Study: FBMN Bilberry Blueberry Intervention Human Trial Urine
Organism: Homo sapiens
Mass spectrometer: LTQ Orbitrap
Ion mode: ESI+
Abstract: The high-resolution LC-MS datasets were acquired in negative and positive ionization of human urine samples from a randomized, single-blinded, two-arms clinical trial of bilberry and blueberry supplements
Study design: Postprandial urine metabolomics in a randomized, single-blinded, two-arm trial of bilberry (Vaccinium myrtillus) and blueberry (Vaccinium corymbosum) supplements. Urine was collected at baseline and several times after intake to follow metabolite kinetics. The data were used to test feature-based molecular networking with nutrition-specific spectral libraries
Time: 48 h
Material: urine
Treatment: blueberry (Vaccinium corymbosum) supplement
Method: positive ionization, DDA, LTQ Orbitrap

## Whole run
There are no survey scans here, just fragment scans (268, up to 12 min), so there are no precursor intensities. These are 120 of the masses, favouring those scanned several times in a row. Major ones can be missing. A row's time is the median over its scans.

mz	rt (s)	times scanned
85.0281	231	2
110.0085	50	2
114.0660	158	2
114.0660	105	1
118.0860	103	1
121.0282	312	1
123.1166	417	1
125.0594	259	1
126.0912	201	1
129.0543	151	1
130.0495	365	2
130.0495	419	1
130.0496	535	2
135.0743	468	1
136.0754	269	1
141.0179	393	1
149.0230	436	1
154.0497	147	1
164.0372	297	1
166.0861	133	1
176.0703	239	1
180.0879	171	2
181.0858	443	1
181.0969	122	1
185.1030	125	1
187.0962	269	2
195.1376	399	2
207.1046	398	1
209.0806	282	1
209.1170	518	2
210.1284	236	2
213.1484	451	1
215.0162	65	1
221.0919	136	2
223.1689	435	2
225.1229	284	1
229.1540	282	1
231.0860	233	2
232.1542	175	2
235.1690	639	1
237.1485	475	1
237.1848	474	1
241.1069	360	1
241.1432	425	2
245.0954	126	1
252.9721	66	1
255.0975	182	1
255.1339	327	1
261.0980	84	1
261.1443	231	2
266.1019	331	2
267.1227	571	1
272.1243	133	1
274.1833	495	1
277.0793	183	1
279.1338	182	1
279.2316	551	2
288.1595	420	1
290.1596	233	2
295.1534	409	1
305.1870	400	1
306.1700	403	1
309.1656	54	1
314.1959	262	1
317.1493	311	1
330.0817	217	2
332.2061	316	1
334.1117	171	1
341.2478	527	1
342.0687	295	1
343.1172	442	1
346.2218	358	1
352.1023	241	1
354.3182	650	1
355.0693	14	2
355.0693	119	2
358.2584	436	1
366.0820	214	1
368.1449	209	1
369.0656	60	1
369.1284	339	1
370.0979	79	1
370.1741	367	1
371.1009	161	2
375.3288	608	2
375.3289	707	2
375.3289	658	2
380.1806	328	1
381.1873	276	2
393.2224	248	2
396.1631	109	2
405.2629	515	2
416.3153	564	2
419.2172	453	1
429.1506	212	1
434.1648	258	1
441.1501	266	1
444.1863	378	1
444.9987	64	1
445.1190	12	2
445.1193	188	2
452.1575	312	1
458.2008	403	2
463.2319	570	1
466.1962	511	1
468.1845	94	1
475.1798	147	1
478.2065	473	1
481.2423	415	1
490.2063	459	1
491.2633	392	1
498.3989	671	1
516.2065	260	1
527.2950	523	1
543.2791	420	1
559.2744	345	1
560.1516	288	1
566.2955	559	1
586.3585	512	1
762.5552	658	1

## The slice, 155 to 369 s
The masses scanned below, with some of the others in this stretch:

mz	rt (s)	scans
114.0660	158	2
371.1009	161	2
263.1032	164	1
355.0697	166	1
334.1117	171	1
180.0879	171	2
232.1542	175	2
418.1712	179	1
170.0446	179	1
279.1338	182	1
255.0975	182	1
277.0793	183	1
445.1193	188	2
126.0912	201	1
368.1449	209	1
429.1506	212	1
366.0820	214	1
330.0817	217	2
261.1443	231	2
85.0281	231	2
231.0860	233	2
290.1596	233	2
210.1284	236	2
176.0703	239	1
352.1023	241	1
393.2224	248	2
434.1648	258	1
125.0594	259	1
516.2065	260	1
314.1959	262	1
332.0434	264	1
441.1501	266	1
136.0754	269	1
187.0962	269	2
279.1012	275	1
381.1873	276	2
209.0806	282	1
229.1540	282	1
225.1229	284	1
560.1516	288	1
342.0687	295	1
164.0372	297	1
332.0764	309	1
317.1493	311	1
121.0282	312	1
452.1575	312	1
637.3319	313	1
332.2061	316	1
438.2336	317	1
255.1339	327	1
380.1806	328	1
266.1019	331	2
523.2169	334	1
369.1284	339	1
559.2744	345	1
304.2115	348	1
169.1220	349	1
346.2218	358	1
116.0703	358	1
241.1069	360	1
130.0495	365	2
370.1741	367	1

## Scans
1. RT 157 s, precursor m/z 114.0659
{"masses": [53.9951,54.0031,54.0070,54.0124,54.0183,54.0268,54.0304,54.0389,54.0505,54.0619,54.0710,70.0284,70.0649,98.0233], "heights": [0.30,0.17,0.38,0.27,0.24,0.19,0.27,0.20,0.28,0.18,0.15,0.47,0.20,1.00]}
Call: Ion formula probably C4H8N3O+. This scan alone may not settle the call. Some main peaks are unassigned, so the spectrum may be mixed.

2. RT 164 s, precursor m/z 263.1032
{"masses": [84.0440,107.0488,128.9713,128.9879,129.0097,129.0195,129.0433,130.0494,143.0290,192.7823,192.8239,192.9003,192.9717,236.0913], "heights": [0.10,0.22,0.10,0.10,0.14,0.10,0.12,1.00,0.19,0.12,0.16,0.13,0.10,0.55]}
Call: Likely formula C13H14N2O4 ([M+H]+, ion C13H15N2O4+). This scan alone may not settle the call. Estimated probability 0.71.
Possible structures for C13H14N2O4 [M+H]+ (probability): pidolacetamol, CC(=O)Nc1ccc(OC(=O)C2CCC(=O)N2)cc1, p=0.09; O=C1CCC(N2C(=O)C3CC=CCC3C2=O)C(=O)N1, p=0.04; not listed, p=0.87
Peak assignments: 236.0913: C12H14NO4+ (loss of HCN); 130.0494: C5H8NO3+; 107.0488: C7H7O+; 84.0440: C4H6NO+

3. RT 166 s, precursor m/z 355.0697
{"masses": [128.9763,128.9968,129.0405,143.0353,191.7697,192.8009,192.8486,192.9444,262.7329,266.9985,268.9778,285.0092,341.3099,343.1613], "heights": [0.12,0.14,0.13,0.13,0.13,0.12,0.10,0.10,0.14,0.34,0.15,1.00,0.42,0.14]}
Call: Likely siloxane background ion. This scan alone may not settle the call. Estimated probability 0.93.

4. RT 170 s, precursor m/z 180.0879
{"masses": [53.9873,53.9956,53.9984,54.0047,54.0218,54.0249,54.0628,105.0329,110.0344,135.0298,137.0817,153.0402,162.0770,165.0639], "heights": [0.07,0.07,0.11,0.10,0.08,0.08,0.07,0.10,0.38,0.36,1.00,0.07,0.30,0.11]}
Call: Likely formula C7H9N5O ([M+H]+, ion C7H10N5O+). Estimated probability 0.97.
Possible structures for C7H9N5O [M+H]+ (probability): CN(C)c1nc2nc[nH]c2c(=O)[nH]1, p=0.16; not listed, p=0.84
Peak assignments: 165.0639: C6H7N5O+•; 162.0770: C7H8N5+ (loss of H2O); 137.0817: C6H9N4+ (loss of HNCO); 135.0298: C5H3N4O+ (loss of C2H7N); 110.0344: C4H4N3O+ (loss of C3H6N2)

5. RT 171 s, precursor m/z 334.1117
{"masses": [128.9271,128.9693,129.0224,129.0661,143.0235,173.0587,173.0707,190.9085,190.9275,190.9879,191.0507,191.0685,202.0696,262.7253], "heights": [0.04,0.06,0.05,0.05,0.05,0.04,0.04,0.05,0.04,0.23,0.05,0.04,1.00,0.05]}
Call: [M+Na]+ of C12H17N5O5; a weak lead is N2,N2-Dimethylguanosine, CN(C)c1nc2c(ncn2C2OC(CO)C(O)C2O)c(=O)[nH]1 or something close to it. Another ion of the same compound would help confirm this. Estimated probability 0.59.
Peak assignments: 202.0696: C7H9N5NaO+; 129.0661: C5H9N2O2+

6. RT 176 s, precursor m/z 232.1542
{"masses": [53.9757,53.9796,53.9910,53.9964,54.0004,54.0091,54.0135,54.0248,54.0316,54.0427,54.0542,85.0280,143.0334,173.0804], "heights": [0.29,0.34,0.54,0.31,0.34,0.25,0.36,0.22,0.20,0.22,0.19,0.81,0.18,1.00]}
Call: Composition C11H22NO4+; not identified further. Some main peaks are unassigned, so the spectrum may be mixed.

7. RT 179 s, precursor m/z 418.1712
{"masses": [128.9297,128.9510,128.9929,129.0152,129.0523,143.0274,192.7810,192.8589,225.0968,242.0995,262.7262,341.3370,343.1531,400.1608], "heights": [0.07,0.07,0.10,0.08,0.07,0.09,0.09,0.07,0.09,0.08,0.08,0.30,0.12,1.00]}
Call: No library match. No confident formula. Losses from the precursor: H2O to 400.1608.

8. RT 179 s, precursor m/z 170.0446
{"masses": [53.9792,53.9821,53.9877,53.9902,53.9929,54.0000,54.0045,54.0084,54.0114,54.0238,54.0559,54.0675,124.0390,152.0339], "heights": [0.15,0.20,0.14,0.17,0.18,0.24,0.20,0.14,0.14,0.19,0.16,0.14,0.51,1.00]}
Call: Likely formula C7H7NO4 ([M+H]+, ion C7H8NO4+). Some main peaks are unassigned, so the spectrum may be mixed.

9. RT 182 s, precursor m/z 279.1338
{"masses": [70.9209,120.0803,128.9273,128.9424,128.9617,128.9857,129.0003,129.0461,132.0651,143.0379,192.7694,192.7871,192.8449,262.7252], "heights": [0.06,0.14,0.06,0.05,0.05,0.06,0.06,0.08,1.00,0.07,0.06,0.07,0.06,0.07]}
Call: Ion formula probably C14H19N2O4+. Estimated probability 0.62.
Possible structures for C14H18N2O4 [M+H]+ (probability): NC(Cc1ccccc1)C(=O)N1CC(O)CC1C(=O)O, p=0.38; not listed, p=0.62
Peak assignments: 132.0651: C5H10NO3+; 120.0803: C8H10N+

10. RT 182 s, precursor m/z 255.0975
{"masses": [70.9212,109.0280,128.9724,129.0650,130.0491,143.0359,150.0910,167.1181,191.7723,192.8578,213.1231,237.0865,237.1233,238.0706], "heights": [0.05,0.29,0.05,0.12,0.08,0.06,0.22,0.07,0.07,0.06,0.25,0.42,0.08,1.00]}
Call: Composition C11H15N2O5+; not identified further. Estimated probability 1.00.
Peak assignments: 238.0706: C11H12NO5+ (loss of NH3); 237.0865: C11H13N2O4+ (loss of H2O); 167.1181: C9H15N2O+ (loss of C2O4); 150.0910: C9H12NO+; 130.0491: C5H8NO3+; 129.0650: C5H9N2O2+; 109.0280: C6H5O2+

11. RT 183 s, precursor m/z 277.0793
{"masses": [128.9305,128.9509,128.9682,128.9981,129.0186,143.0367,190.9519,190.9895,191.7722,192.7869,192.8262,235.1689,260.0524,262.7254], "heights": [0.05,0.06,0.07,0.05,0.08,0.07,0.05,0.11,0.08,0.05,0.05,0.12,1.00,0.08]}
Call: [M+Na]+ of C11H14N2O5; a weak lead is Cc1occc1C(=O)NC(CCC(N)=O)C(=O)O or something close to it. Another ion of the same compound would help confirm this. Estimated probability 0.50.
Peak assignments: 260.0524: C11H11NNaO5+ (loss of NH3); 129.0186: C5H5O4+

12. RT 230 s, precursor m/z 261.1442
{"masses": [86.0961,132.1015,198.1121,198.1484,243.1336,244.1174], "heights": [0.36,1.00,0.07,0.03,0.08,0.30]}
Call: C11H20N2O5, [M+H]+: gamma-Glutamylleucine or an isomer (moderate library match). CC(C)CC(NC(=O)CCC(N)C(=O)O)C(=O)O.
Peak assignments: 244.1174: C11H18NO5+ (loss of NH3); 243.1336: C11H19N2O4+ (loss of H2O); 198.1121: C10H16NO3+ (loss of CH5NO2); 132.1015: C6H14NO2+; 86.0961: C5H12N+

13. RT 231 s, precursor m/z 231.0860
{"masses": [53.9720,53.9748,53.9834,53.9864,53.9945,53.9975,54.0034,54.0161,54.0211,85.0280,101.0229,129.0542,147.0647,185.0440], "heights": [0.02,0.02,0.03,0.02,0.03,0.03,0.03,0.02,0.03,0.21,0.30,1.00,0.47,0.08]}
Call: Likely formula C10H14O6 ([M+H]+, ion C10H15O6+). Estimated probability 0.95.
Peak assignments: 185.0440: C8H9O5+ (loss of C2H6O); 147.0647: C6H11O4+ (loss of C4H4O2); 129.0542: C6H9O3+; 101.0229: C4H5O3+; 85.0280: C4H5O2+

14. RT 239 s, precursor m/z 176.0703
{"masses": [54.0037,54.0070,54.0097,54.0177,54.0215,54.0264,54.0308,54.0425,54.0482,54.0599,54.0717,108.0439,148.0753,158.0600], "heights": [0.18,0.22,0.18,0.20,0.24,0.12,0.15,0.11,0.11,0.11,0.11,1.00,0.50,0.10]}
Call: Likely formula C10H9NO2 ([M+H]+, ion C10H10NO2+). Estimated probability 0.93.
Peak assignments: 158.0600: C10H8NO+ (loss of H2O); 148.0753: C9H10NO+ (loss of CO); 108.0439: C6H6NO+ (loss of C4H4O)

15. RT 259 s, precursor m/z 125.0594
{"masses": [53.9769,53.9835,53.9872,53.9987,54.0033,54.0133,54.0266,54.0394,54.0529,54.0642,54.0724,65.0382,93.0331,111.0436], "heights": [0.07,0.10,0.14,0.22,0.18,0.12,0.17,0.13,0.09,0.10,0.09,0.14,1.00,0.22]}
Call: Composition C7H9O2+; not identified further.

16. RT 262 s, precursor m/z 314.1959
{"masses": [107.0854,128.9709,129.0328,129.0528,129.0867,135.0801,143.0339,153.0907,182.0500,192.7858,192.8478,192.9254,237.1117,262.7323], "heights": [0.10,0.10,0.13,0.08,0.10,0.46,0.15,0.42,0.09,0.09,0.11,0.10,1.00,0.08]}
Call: Composition C16H28NO5+; not identified further. Estimated probability 0.92.
Peak assignments: 237.1117: C13H17O4+; 153.0907: C9H13O2+; 135.0801: C9H11O+; 129.0328: C9H5O+; 107.0854: C8H11+

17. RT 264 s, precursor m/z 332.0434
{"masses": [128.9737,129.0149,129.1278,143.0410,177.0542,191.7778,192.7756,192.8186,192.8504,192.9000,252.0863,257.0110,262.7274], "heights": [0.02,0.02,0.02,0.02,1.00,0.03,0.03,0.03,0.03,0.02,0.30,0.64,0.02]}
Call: Likely formula C12H13NO8S ([M+H]+, ion C12H14NO8S+). Estimated probability 0.94.
Possible structures for C12H13NO8S [M+H]+ (probability): COc1cc(C=CC(=O)NCC(=O)O)ccc1OS(=O)(=O)O (in silico), p=0.17; not listed, p=0.83
Peak assignments: 257.0110: C10H9O6S+ (loss of C2H5NO2); 252.0863: C12H14NO5+ (loss of SO3); 177.0542: C10H9O3+

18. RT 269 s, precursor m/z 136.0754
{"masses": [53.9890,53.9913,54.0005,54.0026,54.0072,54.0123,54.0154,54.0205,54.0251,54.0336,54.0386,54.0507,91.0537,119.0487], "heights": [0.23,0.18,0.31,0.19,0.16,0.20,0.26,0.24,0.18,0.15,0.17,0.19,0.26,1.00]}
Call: Composition C8H10NO+; not identified further. Some main peaks are unassigned, so the spectrum may be mixed.

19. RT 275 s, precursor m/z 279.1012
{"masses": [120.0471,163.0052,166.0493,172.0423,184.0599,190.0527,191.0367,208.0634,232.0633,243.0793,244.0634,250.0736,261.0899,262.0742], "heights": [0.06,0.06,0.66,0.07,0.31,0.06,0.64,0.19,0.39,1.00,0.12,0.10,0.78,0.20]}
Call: Likely formula C10H18N2O5S ([M+H]+, ion C10H19N2O5S+). Estimated probability 0.99.
Peak assignments: 262.0742: C10H16NO5S+ (loss of NH3); 261.0899: C10H17N2O4S+ (loss of H2O); 250.0736: C9H16NO5S+ (loss of CH3N); 244.0634: C10H14NO4S+ (loss of H2O + NH3); 243.0793: C10H15N2O3S+ (loss of 2 H2O); 232.0633: C9H14NO4S+ (loss of CH5NO); 208.0634: C7H14NO4S+ (loss of C3H5NO); 191.0367: C7H11O4S+ (loss of C3H8N2O); 190.0527: C7H12NO3S+ (loss of C3H7NO2); 184.0599: C8H10NO4+; 172.0423: C7H10NO2S+; 166.0493: C8H8NO3+; 163.0052: C5H7O4S+; 120.0471: C4H10NOS+

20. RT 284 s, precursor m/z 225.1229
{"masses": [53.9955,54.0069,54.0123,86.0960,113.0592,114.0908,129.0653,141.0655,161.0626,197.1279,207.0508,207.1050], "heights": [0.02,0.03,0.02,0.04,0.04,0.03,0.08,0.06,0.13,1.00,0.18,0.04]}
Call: Composition C11H17N2O3+; not identified further. Another ion of the same compound would help confirm this. Estimated probability 0.98.
Peak assignments: 197.1279: C10H17N2O2+ (loss of CO); 141.0655: C6H9N2O2+ (loss of C5H8O); 129.0653: C5H9N2O2+ (loss of C6H8O)

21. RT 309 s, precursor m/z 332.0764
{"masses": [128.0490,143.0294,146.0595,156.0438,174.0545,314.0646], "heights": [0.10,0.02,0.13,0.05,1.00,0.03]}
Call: Ion formula probably C16H14NO7+. Estimated probability 0.76.
Peak assignments: 174.0545: C10H8NO2+; 156.0438: C10H6NO+; 146.0595: C9H8NO+; 128.0490: C9H6N+

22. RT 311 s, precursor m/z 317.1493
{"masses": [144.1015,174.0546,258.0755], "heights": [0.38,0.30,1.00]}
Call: Likely formula C17H20N2O4 ([M+H]+, ion C17H21N2O4+). Estimated probability 0.83.
Peak assignments: 258.0755: C14H12NO4+ (loss of C3H9N); 174.0546: C10H8NO2+; 144.1015: C7H14NO2+

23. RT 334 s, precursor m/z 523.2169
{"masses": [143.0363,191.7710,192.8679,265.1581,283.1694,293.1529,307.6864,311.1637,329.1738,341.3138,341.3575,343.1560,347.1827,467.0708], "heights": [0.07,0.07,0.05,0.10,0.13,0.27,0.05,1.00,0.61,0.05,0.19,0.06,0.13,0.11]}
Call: Likely formula C26H34O11 ([M+H]+, ion C26H35O11+). Estimated probability 0.80.
Peak assignments: 329.1738: C20H25O4+; 311.1637: C20H23O3+; 293.1529: C20H21O2+; 283.1694: C19H23O2+; 265.1581: C19H21O+

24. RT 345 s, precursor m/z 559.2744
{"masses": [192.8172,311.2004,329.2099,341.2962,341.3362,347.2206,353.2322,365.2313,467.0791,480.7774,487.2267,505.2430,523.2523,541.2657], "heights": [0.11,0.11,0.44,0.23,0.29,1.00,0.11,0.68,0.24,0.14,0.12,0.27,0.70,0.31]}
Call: Composition C27H43O12+; not identified further. Estimated probability 0.99.
Peak assignments: 523.2523: C27H39O10+ (loss of 2 H2O); 505.2430: C27H37O9+ (loss of 3 H2O); 365.2313: C21H33O5+; 353.2322: C20H33O5+; 347.2206: C21H31O4+; 329.2099: C21H29O3+

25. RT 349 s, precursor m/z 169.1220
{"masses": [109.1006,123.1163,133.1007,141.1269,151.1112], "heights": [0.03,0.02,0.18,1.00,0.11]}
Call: Composition C10H17O2+; not identified further. Estimated probability 1.00.
Peak assignments: 151.1112: C10H15O+ (loss of H2O); 141.1269: C9H17O+ (loss of CO); 133.1007: C10H13+ (loss of 2 H2O)

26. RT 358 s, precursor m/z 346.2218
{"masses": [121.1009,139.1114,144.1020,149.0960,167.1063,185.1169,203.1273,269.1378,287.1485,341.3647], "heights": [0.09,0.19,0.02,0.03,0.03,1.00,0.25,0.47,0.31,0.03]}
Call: Composition C17H32NO6+; not identified further. Estimated probability 1.00.
Peak assignments: 287.1485: C14H23O6+ (loss of C3H9N); 269.1378: C14H21O5+; 203.1273: C10H19O4+; 185.1169: C10H17O3+; 139.1114: C9H15O+; 121.1009: C9H13+

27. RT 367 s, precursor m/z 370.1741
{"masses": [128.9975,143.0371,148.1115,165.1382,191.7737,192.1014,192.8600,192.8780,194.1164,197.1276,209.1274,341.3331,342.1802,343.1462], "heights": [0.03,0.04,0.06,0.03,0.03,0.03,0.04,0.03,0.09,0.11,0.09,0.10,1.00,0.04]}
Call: Ion formula probably C20H24N3O4+. This scan alone may not settle the call. Estimated probability 0.75.
Peak assignments: 342.1802: C19H24N3O3+ (loss of CO); 209.1274: C11H17N2O2+; 197.1276: C10H17N2O2+; 194.1164: C11H16NO2+; 148.1115: C10H14N+

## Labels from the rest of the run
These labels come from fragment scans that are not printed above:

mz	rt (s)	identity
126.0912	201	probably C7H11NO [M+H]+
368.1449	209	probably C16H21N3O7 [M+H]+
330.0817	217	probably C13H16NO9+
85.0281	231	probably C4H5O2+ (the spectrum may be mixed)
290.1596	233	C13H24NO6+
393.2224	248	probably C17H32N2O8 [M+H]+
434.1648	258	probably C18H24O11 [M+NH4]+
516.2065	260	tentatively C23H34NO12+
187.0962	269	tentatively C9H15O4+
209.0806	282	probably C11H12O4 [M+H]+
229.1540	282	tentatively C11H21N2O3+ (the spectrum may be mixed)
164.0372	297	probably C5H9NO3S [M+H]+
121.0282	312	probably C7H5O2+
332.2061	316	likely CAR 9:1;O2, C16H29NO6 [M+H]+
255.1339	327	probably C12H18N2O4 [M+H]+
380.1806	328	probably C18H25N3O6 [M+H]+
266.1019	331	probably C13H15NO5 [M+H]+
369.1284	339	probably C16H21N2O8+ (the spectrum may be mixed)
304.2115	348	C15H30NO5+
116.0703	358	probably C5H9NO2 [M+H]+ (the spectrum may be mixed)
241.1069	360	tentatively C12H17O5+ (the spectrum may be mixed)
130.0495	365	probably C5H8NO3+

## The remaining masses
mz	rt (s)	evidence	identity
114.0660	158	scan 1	tentatively C4H8N3O+ (the spectrum may be mixed)
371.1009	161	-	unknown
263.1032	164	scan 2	probably C13H14N2O4 [M+H]+
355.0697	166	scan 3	probably a siloxane background ion
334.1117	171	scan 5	tentatively N2,N2-Dimethylguanosine or an isomer, C12H17N5O5 [M+Na]+
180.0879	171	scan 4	probably C7H9N5O [M+H]+
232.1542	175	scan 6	probably C11H22NO4+ (the spectrum may be mixed)
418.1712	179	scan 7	unknown
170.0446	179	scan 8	probably C7H7NO4 [M+H]+ (the spectrum may be mixed)
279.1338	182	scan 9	tentatively C14H19N2O4+
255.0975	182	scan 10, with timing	probably [M+H]+ of the molecule that gives 277.0793 (tentatively Cc1occc1C(=O)NC(CCC(N)=O)C(=O)O or an isomer)
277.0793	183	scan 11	tentatively Cc1occc1C(=O)NC(CCC(N)=O)C(=O)O or an isomer, C11H14N2O5 [M+Na]+
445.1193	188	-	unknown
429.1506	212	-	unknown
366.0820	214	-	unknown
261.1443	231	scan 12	tentatively gamma-Glutamylleucine or an isomer, C11H20N2O5 [M+H]+
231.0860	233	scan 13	probably C10H14O6 [M+H]+
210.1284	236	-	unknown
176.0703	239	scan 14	probably C10H9NO2 [M+H]+
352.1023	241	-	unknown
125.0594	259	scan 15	probably C7H9O2+
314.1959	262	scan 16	C16H28NO5+
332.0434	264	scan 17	probably C12H13NO8S [M+H]+
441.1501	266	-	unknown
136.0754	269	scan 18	probably C8H10NO+ (the spectrum may be mixed)
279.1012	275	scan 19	probably C10H18N2O5S [M+H]+
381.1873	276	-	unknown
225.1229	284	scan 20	probably C11H17N2O3+
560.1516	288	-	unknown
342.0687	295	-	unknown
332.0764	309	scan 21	tentatively C16H14NO7+
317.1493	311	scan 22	probably C17H20N2O4 [M+H]+
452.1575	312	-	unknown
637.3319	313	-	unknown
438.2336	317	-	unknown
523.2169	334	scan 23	probably C26H34O11 [M+H]+
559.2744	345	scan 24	C27H43O12+
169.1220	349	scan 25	C10H17O2+
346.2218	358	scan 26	C17H32NO6+
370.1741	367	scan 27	tentatively C20H24N3O4+

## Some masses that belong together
- At 183 s, 2 masses probably come from one molecule, tentatively Cc1occc1C(=O)NC(CCC(N)=O)C(=O)O or an isomer (C11H14N2O5): 277.0793 [M+Na]+ and 255.0975 [M+H]+.